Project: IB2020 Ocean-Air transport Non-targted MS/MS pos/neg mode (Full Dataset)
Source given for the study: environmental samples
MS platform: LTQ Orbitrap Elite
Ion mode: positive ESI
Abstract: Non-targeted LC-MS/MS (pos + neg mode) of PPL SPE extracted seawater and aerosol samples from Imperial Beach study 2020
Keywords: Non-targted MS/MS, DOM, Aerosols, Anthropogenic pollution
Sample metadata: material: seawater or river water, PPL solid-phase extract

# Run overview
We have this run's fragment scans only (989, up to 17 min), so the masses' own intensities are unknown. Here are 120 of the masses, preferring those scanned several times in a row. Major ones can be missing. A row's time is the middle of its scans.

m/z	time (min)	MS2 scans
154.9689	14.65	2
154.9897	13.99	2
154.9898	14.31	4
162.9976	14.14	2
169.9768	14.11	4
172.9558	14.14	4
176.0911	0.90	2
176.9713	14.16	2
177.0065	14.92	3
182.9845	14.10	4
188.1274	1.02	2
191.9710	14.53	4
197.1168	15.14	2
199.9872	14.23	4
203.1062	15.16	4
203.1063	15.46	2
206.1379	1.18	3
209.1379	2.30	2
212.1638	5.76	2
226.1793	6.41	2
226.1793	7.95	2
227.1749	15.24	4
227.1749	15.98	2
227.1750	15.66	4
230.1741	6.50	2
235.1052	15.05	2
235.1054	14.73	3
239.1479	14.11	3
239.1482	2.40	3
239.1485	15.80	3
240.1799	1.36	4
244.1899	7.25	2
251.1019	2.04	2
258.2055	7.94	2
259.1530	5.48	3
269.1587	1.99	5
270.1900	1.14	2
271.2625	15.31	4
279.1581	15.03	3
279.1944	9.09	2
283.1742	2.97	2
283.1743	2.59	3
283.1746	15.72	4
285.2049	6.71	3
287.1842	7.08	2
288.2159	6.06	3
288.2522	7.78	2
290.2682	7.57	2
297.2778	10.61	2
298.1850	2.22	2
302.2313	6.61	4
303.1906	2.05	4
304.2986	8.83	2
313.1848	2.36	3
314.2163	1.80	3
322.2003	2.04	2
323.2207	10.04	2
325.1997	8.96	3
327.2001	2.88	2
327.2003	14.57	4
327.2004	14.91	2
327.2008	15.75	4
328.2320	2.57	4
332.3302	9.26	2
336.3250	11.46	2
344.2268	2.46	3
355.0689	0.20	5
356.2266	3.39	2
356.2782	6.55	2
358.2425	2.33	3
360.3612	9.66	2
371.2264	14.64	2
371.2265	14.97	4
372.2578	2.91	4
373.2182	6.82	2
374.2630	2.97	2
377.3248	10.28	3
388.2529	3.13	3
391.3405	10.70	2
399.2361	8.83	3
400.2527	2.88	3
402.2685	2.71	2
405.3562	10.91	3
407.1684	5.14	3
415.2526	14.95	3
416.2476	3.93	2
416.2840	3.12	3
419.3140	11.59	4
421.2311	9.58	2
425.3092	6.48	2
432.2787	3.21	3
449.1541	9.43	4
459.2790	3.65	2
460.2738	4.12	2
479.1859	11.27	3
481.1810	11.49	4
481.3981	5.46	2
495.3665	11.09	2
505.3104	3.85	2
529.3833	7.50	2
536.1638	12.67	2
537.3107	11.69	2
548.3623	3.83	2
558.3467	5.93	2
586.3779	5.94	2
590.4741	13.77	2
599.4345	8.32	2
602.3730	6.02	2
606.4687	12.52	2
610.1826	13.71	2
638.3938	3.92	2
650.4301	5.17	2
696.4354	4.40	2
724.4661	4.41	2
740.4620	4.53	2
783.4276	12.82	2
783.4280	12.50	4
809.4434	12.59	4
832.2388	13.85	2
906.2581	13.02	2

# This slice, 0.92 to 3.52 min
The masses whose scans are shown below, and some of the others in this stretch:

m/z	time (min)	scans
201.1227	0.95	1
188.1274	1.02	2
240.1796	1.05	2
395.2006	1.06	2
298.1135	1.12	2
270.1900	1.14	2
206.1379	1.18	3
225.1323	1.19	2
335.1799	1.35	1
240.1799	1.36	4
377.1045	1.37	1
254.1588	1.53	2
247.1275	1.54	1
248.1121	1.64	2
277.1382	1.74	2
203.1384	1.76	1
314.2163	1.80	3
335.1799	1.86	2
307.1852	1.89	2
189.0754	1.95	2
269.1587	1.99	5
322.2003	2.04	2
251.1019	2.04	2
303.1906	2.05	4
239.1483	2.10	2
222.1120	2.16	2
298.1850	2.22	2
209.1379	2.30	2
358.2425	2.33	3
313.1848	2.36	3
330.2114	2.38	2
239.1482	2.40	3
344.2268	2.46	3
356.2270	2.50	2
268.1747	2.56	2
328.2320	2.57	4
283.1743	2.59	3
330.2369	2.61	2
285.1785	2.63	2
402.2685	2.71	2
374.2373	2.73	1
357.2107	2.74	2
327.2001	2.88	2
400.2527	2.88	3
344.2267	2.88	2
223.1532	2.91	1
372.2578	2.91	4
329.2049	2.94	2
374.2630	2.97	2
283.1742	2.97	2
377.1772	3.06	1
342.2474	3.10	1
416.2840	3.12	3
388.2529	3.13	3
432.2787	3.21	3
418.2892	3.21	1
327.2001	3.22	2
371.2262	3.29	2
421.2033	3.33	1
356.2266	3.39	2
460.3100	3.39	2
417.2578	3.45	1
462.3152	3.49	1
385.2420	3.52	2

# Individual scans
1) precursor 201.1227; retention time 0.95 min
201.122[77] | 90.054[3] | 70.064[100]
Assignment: Ion C9H17N2O3+, likely [M+H]+ of C9H16N2O3; structure open. Likely class: Carboxylic acids and derivatives.
Ranked candidates for C9H16N2O3 [M+H]+: COC(=O)C(C)NC(=O)C1CCCN1 (in silico): 10% | methyl 2-[methyl-[(2S)-pyrrolidine-2-carbonyl]amino]acetate, COC(=O)CN(C)C(=O)C1CCCN1: 5% | other: 85%
Peak assignments: 70.064 = C4H8N+ (C5H9NO3 lost) | 201.122 = C9H17N2O3+ (precursor)

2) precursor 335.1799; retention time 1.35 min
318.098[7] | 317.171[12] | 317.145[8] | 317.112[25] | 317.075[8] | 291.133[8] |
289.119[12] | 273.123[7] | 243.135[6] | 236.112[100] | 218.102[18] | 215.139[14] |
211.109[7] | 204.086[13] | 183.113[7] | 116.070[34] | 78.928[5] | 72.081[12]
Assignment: Ion C14H27N2O7+, likely [M+H]+ of C14H26N2O7; structure open. Likely class: Carboxylic acids and derivatives. A better scan would help confirm this.
Peak assignments: 72.081 = C4H10N+ | 116.070 = C5H10NO2+ | 183.113 = C9H15N2O2+ (C5H12O5 lost) | 236.112 = C9H18NO6+ (C5H9NO lost)

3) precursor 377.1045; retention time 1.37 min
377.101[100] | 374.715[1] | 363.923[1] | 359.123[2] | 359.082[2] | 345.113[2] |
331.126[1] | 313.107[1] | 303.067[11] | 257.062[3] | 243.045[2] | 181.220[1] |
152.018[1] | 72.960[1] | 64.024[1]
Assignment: Formula candidates: C19H21O6S+, score 0.11. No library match.

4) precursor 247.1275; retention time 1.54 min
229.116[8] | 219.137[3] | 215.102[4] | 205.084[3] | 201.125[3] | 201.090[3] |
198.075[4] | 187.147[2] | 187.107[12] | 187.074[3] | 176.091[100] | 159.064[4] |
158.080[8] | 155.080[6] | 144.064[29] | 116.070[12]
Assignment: [M+H]+ of C10H18N2O5; a weak lead is dimethyl (2R)-2-[[(2S)-2-aminopropanoyl]amino]pentanedioate, COC(=O)CCC(NC(=O)C(C)N)C(=O)OC or something close to it. Likely class: Carboxylic acids and derivatives.
Peak assignments: 116.070 = C5H10NO2+ (C5H9NO3 lost) | 144.064 = C6H10NO3+ (C4H9NO2 lost) | 155.080 = C7H11N2O2+ (C3H8O3 lost) | 158.080 = C7H12NO3+ (C3H7NO2 lost) | 176.091 = C7H14NO4+ (C3H5NO lost) | 187.107 = C8H15N2O3+ (C2H4O2 lost) | 215.102 = C9H15N2O4+ (CH4O lost) | 229.116 = C10H17N2O4+ (H2O lost)

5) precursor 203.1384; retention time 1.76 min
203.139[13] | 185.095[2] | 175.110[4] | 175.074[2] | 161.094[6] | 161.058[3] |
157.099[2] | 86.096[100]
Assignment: Ion C9H19N2O3+, likely [M+H]+ of C9H18N2O3; structure open. Likely class: Carboxylic acids and derivatives.
Ranked candidates for C9H18N2O3 [M+H]+: Leu-ala, CC(C)CC(N)C(=O)NC(C)C(=O)O: 36% | Ala-Leu, CC(C)CC(NC(=O)C(C)N)C(=O)O: 6% | CC(C)CNCC(=O)NC(C)C(=O)O (in silico): 3% | other: 55%
Peak assignments: 86.096 = C5H12N+ (C4H7NO3 lost) | 203.139 = C9H19N2O3+ (precursor)

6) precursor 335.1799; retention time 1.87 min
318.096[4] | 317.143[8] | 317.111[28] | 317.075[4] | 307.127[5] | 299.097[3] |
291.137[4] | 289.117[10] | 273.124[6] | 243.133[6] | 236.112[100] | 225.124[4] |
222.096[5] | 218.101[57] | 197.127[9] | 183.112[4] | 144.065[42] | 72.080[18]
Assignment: Ion C14H27N2O7+, likely [M+H]+ of C14H26N2O7; structure open. Likely class: Carboxylic acids and derivatives. A better scan would help confirm this.
Peak assignments: 72.080 = C4H10N+ | 144.065 = C6H10NO3+ (C8H17NO4 lost) | 197.127 = C10H17N2O2+ (C4H10O5 lost) | 218.101 = C9H16NO5+ (C5H11NO2 lost) | 222.096 = C8H16NO6+ (C6H11NO lost) | 236.112 = C9H18NO6+ (C5H9NO lost) | 243.133 = C11H19N2O4+ (C3H8O3 lost)

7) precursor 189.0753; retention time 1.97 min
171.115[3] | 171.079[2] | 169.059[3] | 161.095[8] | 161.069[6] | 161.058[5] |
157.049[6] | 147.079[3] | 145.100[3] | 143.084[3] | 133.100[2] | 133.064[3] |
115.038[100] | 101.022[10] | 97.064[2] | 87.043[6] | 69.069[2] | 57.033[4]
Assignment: Formula candidates: C8H13O5+, score 0.69. The first would be C8H12O5 as [M+H]+. If C8H13O5+: assigned product ions: 157.049 C7H9O4+, 115.038 C5H7O3+, 101.022 C4H5O3+, 87.043 C4H7O2+. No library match.

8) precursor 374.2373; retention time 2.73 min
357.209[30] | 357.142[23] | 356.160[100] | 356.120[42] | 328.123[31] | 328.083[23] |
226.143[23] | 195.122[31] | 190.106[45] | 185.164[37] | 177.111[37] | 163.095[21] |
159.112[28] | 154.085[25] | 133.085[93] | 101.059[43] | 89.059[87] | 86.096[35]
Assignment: The ion is C15H36NO9+. Likely class: Glycerolipids. A better scan would help confirm this.
Peak assignments: 89.059 = C4H9O2+ | 101.059 = C5H9O2+ | 133.085 = C6H13O3+ | 154.085 = C8H12NO2+ | 163.095 = C7H15O4+ | 177.111 = C8H17O4+ | 190.106 = C8H16NO4+ | 195.122 = C8H19O5+ (C7H17NO4 lost) | 357.209 = C15H33O9+ (NH3 lost)

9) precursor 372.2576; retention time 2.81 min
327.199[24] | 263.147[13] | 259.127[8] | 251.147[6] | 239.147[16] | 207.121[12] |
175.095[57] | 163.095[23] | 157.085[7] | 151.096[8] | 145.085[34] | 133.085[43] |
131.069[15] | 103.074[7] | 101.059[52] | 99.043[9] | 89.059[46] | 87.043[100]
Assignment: Ion formula probably C16H38NO8+.
Ranked candidates for C16H34O8 [M+NH4]+: CCOC(COCCOCCOCCOCCOCCO)OCC (in silico): 10% | other: 90%
Peak assignments: 87.043 = C4H7O2+ | 89.059 = C4H9O2+ | 99.043 = C5H7O2+ | 101.059 = C5H9O2+ | 103.074 = C5H11O2+ | 131.069 = C6H11O3+ | 133.085 = C6H13O3+ | 145.085 = C7H13O3+ | 151.096 = C6H15O4+ | 157.085 = C8H13O3+ | 163.095 = C7H15O4+ | 175.095 = C8H15O4+ | 239.147 = C10H23O6+ (C6H15NO2 lost) | 327.199 = C14H31O8+ (C2H7N lost)

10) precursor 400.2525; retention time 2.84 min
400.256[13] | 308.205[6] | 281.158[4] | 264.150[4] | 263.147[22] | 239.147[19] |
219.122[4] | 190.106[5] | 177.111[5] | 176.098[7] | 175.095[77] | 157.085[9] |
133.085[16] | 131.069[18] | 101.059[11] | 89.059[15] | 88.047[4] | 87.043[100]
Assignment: Ion C17H38NO9+, likely [M+NH4]+ of C17H34O9; structure open.
Peak assignments: 87.043 = C4H7O2+ | 89.059 = C4H9O2+ | 101.059 = C5H9O2+ | 131.069 = C6H11O3+ | 133.085 = C6H13O3+ | 157.085 = C8H13O3+ | 175.095 = C8H15O4+ | 177.111 = C8H17O4+ | 190.106 = C8H16NO4+ | 239.147 = C10H23O6+ (C7H15NO3 lost) | 308.205 = C14H30NO6+ (C3H8O3 lost)

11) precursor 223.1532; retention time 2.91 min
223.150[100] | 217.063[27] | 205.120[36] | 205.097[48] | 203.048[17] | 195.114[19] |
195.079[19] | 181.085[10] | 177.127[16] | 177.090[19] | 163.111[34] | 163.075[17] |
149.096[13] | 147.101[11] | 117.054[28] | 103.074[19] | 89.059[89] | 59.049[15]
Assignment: The ion is C10H23O5+. A better scan would help confirm this.

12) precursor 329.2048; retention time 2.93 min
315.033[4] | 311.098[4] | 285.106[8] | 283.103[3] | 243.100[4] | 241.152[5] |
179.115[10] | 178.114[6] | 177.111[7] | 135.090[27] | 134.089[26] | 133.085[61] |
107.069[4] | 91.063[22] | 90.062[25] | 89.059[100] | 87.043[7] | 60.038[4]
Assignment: By mass alone: 133.085 C6H13O3+, 89.059 C4H9O2+, 87.043 C4H7O2+. Often a marker: 133.085 (polyethylene glycol unit), 89.059 (polyethylene glycol unit); isomers are possible. Formula: undetermined. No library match.

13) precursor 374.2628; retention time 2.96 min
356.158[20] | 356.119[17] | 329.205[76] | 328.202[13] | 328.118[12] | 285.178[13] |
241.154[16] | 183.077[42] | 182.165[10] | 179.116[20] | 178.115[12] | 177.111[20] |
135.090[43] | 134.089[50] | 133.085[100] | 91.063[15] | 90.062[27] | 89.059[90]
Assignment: Neutral losses: C2H7N to 329.205. By mass alone: 133.085 C6H13O3+, 89.059 C4H9O2+. Often a marker: 133.085 (polyethylene glycol unit), 89.059 (polyethylene glycol unit); isomers are possible. Formula: undetermined. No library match.

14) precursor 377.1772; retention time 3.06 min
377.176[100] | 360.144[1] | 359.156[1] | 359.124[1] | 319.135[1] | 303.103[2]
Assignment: Ion C15H30NaO9+, likely [M+Na]+ of C15H30O9; structure open. This ion alone may not settle the call.
Peak assignments: 303.103 = C11H20NaO8+ (C4H10O lost) | 319.135 = C12H24NaO8+ (C3H6O lost) | 377.176 = C15H30NaO9+ (precursor)

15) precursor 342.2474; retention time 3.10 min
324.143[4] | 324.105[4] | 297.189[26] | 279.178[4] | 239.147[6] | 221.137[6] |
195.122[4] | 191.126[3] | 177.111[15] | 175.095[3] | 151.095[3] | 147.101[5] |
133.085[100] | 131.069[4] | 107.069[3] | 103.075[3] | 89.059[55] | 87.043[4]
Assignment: Ion C15H36NO7+, likely [M+NH4]+ of C15H32O7; structure open.
Peak assignments: 87.043 = C4H7O2+ | 89.059 = C4H9O2+ | 133.085 = C6H13O3+ | 147.101 = C7H15O3+ | 177.111 = C8H17O4+ | 195.122 = C8H19O5+ (C7H17NO2 lost) | 239.147 = C10H23O6+ (C5H13NO lost) | 297.189 = C13H29O7+ (C2H7N lost)

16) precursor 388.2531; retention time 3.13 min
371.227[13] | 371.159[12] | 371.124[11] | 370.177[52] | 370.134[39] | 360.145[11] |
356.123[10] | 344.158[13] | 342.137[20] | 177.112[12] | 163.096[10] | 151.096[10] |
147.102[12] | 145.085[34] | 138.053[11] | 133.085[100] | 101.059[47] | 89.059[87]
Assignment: [M+NH4]+ of C16H34O9, probably Octaethylene glycol, OCCOCCOCCOCCOCCOCCOCCOCCO.
Ranked candidates for C16H34O9 [M+NH4]+: Octaethylene glycol, OCCOCCOCCOCCOCCOCCOCCOCCO: 78% | other: 22%
Peak assignments: 89.059 = C4H9O2+ | 101.059 = C5H9O2+ | 133.085 = C6H13O3+ | 145.085 = C7H13O3+ | 151.096 = C6H15O4+ | 163.096 = C7H15O4+

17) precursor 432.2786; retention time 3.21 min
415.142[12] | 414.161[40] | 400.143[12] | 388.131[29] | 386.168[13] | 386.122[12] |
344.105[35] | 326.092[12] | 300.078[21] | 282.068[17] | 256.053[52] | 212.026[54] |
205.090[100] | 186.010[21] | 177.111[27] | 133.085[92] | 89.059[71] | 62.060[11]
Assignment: Ion formula probably C18H42NO10+. A better scan would help confirm this.

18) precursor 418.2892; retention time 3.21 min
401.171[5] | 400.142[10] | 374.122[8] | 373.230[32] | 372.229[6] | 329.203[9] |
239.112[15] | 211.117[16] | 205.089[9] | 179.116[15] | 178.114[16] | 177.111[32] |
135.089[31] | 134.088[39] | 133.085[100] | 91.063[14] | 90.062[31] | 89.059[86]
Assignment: Neutral losses: C2H7N to 373.230. By mass alone: 133.085 C6H13O3+, 89.059 C4H9O2+. Often a marker: 133.085 (polyethylene glycol unit), 89.059 (polyethylene glycol unit); isomers are possible. Formula: undetermined. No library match.

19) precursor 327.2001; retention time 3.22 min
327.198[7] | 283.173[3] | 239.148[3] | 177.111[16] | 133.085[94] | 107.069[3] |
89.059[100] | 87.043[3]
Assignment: [M+H]+ of C14H30O8; probably heptaethylene glycol, OCCOCCOCCOCCOCCOCCOCCO or a near isomer.
Ranked candidates for C14H30O8 [M+H]+: heptaethylene glycol, OCCOCCOCCOCCOCCOCCOCCO: 43% | other: 57%
Peak assignments: 89.059 = C4H9O2+ | 133.085 = C6H13O3+ (C8H18O5 lost) | 177.111 = C8H17O4+ (C6H14O4 lost) | 327.198 = C14H31O8+ (precursor)

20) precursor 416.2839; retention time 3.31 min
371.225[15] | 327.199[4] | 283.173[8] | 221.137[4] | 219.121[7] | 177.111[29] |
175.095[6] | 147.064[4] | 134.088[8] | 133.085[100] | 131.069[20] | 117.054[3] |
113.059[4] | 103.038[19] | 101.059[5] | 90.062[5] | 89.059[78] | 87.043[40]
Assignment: Ion C18H42NO9+, likely [M+NH4]+ of C18H38O9; structure open. Likely class: Organooxygen compounds.
Ranked candidates for C18H38O9 [M+NH4]+: 3,6,9,12,15,18,21,24-octaoxahexacosan-1-ol, CCOCCOCCOCCOCCOCCOCCOCCOCCO: 41% | other: 59%
Peak assignments: 87.043 = C4H7O2+ | 89.059 = C4H9O2+ | 101.059 = C5H9O2+ | 103.038 = C4H7O3+ | 131.069 = C6H11O3+ | 133.085 = C6H13O3+ | 175.095 = C8H15O4+ | 177.111 = C8H17O4+ | 219.121 = C10H19O5+ | 283.173 = C12H27O7+ (C6H15NO2 lost) | 327.199 = C14H31O8+ (C4H11NO lost) | 371.225 = C16H35O9+ (C2H7N lost)

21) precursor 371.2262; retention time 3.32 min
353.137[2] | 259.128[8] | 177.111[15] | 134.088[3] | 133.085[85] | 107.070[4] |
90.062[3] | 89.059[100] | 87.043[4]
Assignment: [M+H]+ of C16H34O9; best candidate, uncertain: Octaethylene glycol, OCCOCCOCCOCCOCCOCCOCCOCCO. Likely class: Organooxygen compounds.
Ranked candidates for C16H34O9 [M+H]+: Octaethylene glycol, OCCOCCOCCOCCOCCOCCOCCOCCO: 57% | other: 43%
Peak assignments: 87.043 = C4H7O2+ | 89.059 = C4H9O2+ | 133.085 = C6H13O3+ | 177.111 = C8H17O4+ (C8H18O5 lost)

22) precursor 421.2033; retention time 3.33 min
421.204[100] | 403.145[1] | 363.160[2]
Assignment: Ion C17H34NaO10+, likely [M+Na]+ of C17H34O10; structure open. This ion alone may not settle the call.
Peak assignments: 363.160 = C14H28NaO9+ (C3H6O lost) | 421.204 = C17H34NaO10+ (precursor)

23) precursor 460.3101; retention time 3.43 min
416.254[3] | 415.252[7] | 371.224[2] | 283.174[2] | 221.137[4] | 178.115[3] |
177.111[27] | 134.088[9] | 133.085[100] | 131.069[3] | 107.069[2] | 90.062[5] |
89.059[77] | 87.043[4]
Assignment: [M+NH4]+ of C20H42O10; best candidate, uncertain: PEG-10EO, CCOCCOCCOCCOCCOCCOCCOCCOCCOCCO. Likely class: Organooxygen compounds.
Ranked candidates for C20H42O10 [M+NH4]+: PEG-10EO, CCOCCOCCOCCOCCOCCOCCOCCOCCOCCO: 55% | other: 45%
Peak assignments: 87.043 = C4H7O2+ | 89.059 = C4H9O2+ | 133.085 = C6H13O3+ | 177.111 = C8H17O4+ | 415.252 = C18H39O10+ (C2H7N lost)

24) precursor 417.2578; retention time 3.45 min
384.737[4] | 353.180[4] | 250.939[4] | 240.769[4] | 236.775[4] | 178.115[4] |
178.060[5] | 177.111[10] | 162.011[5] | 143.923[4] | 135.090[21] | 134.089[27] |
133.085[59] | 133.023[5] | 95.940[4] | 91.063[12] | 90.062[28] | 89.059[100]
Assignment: [M+H]+ of C18H38O10; best candidate, uncertain: Nonaethylene glycol, OCCOCCOCCOCCOCCOCCOCCOCCOCCO. What was isolated is the M+2 isotope of that ion.

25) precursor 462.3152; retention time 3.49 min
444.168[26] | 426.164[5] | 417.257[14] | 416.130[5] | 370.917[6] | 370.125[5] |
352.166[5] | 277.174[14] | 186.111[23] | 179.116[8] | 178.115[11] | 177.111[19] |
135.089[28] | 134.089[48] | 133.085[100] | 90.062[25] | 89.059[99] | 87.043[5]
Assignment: Neutral losses: C2H7N to 417.257. By mass alone: 133.085 C6H13O3+, 89.059 C4H9O2+, 87.043 C4H7O2+. Often a marker: 133.085 (polyethylene glycol unit), 89.059 (polyethylene glycol unit); isomers are possible. Formula: undetermined. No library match.

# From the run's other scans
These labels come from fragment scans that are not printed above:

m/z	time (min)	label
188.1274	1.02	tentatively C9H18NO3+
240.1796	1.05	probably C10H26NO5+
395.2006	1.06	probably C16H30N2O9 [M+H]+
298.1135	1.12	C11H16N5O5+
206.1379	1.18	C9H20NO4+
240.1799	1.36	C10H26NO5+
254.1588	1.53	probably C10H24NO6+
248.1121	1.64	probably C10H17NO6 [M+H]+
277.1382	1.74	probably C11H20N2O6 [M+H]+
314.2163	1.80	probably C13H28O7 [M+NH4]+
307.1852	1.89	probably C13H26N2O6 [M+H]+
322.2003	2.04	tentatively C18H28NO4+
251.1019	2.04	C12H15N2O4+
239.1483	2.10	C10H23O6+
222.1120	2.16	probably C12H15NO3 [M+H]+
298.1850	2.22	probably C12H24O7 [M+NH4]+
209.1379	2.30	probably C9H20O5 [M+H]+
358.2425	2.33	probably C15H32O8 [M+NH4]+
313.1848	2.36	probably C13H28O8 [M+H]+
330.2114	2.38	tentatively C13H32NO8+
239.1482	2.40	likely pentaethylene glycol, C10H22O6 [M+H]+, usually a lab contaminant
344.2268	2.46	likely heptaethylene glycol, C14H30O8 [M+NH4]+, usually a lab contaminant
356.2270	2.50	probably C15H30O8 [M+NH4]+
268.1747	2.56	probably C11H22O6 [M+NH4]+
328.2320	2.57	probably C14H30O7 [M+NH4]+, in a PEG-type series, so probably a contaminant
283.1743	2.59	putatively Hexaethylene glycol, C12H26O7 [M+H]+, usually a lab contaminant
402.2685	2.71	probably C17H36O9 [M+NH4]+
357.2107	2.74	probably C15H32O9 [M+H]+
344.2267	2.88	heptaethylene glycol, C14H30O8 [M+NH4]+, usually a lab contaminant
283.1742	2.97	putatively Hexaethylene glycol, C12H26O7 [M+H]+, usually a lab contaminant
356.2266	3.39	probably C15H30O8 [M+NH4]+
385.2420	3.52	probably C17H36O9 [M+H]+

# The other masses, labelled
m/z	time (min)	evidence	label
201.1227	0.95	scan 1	probably C9H16N2O3 [M+H]+
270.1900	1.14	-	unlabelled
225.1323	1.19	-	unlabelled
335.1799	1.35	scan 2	probably C14H26N2O7 [M+H]+
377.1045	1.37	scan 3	unlabelled
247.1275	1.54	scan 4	tentatively dimethyl (2R)-2-[[(2S)-2-aminopropanoyl]amino]pentanedioate or an isomer, C10H18N2O5 [M+H]+
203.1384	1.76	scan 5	probably C9H18N2O3 [M+H]+
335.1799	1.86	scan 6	probably C14H26N2O7 [M+H]+
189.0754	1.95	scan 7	unlabelled
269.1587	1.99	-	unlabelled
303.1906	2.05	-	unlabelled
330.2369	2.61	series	likely an ethoxylated polymer, in a series 44.026 Da apart in neutral mass
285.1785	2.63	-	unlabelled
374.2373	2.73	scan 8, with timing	probably [M+NH4]+ of the molecule that gives 357.2107 (C15H32O9)
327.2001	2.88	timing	probably [M+H]+ of the molecule that gives 344.2267 (heptaethylene glycol), usually a lab contaminant
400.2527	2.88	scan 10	probably C17H34O9 [M+NH4]+
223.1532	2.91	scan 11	probably C10H23O5+
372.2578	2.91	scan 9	tentatively C16H38NO8+, in a PEG-type series, so probably a contaminant
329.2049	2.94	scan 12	unlabelled
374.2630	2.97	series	likely an ethoxylated polymer, in a series 44.026 Da apart in neutral mass
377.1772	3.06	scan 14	probably C15H30O9 [M+Na]+
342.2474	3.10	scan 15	probably C15H32O7 [M+NH4]+
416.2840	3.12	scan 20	probably C18H38O9 [M+NH4]+, in a PEG-type series, so probably a contaminant
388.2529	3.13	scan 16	likely Octaethylene glycol, C16H34O9 [M+NH4]+, usually a lab contaminant
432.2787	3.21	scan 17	tentatively C18H42NO10+
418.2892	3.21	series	likely an ethoxylated polymer, in a series 44.026 Da apart in neutral mass
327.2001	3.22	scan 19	likely heptaethylene glycol or an isomer, C14H30O8 [M+H]+, usually a lab contaminant
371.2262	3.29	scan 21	tentatively Octaethylene glycol, C16H34O9 [M+H]+, usually a lab contaminant
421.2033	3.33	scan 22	probably C17H34O10 [M+Na]+
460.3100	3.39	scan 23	tentatively PEG-10EO, C20H42O10 [M+NH4]+, usually a lab contaminant
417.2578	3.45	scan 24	perhaps an isotope peak of C18H39O10+
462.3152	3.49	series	likely an ethoxylated polymer, in a series 44.026 Da apart in neutral mass

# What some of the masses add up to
- At 2.74 min, 2 masses probably come from one molecule, C15H32O9: 357.2107 [M+H]+ and 374.2373 [M+NH4]+.
- At 2.88 min, 2 masses probably come from one molecule, heptaethylene glycol (C14H30O8), usually a lab contaminant: 344.2267 [M+NH4]+ and 327.2001 [M+H]+.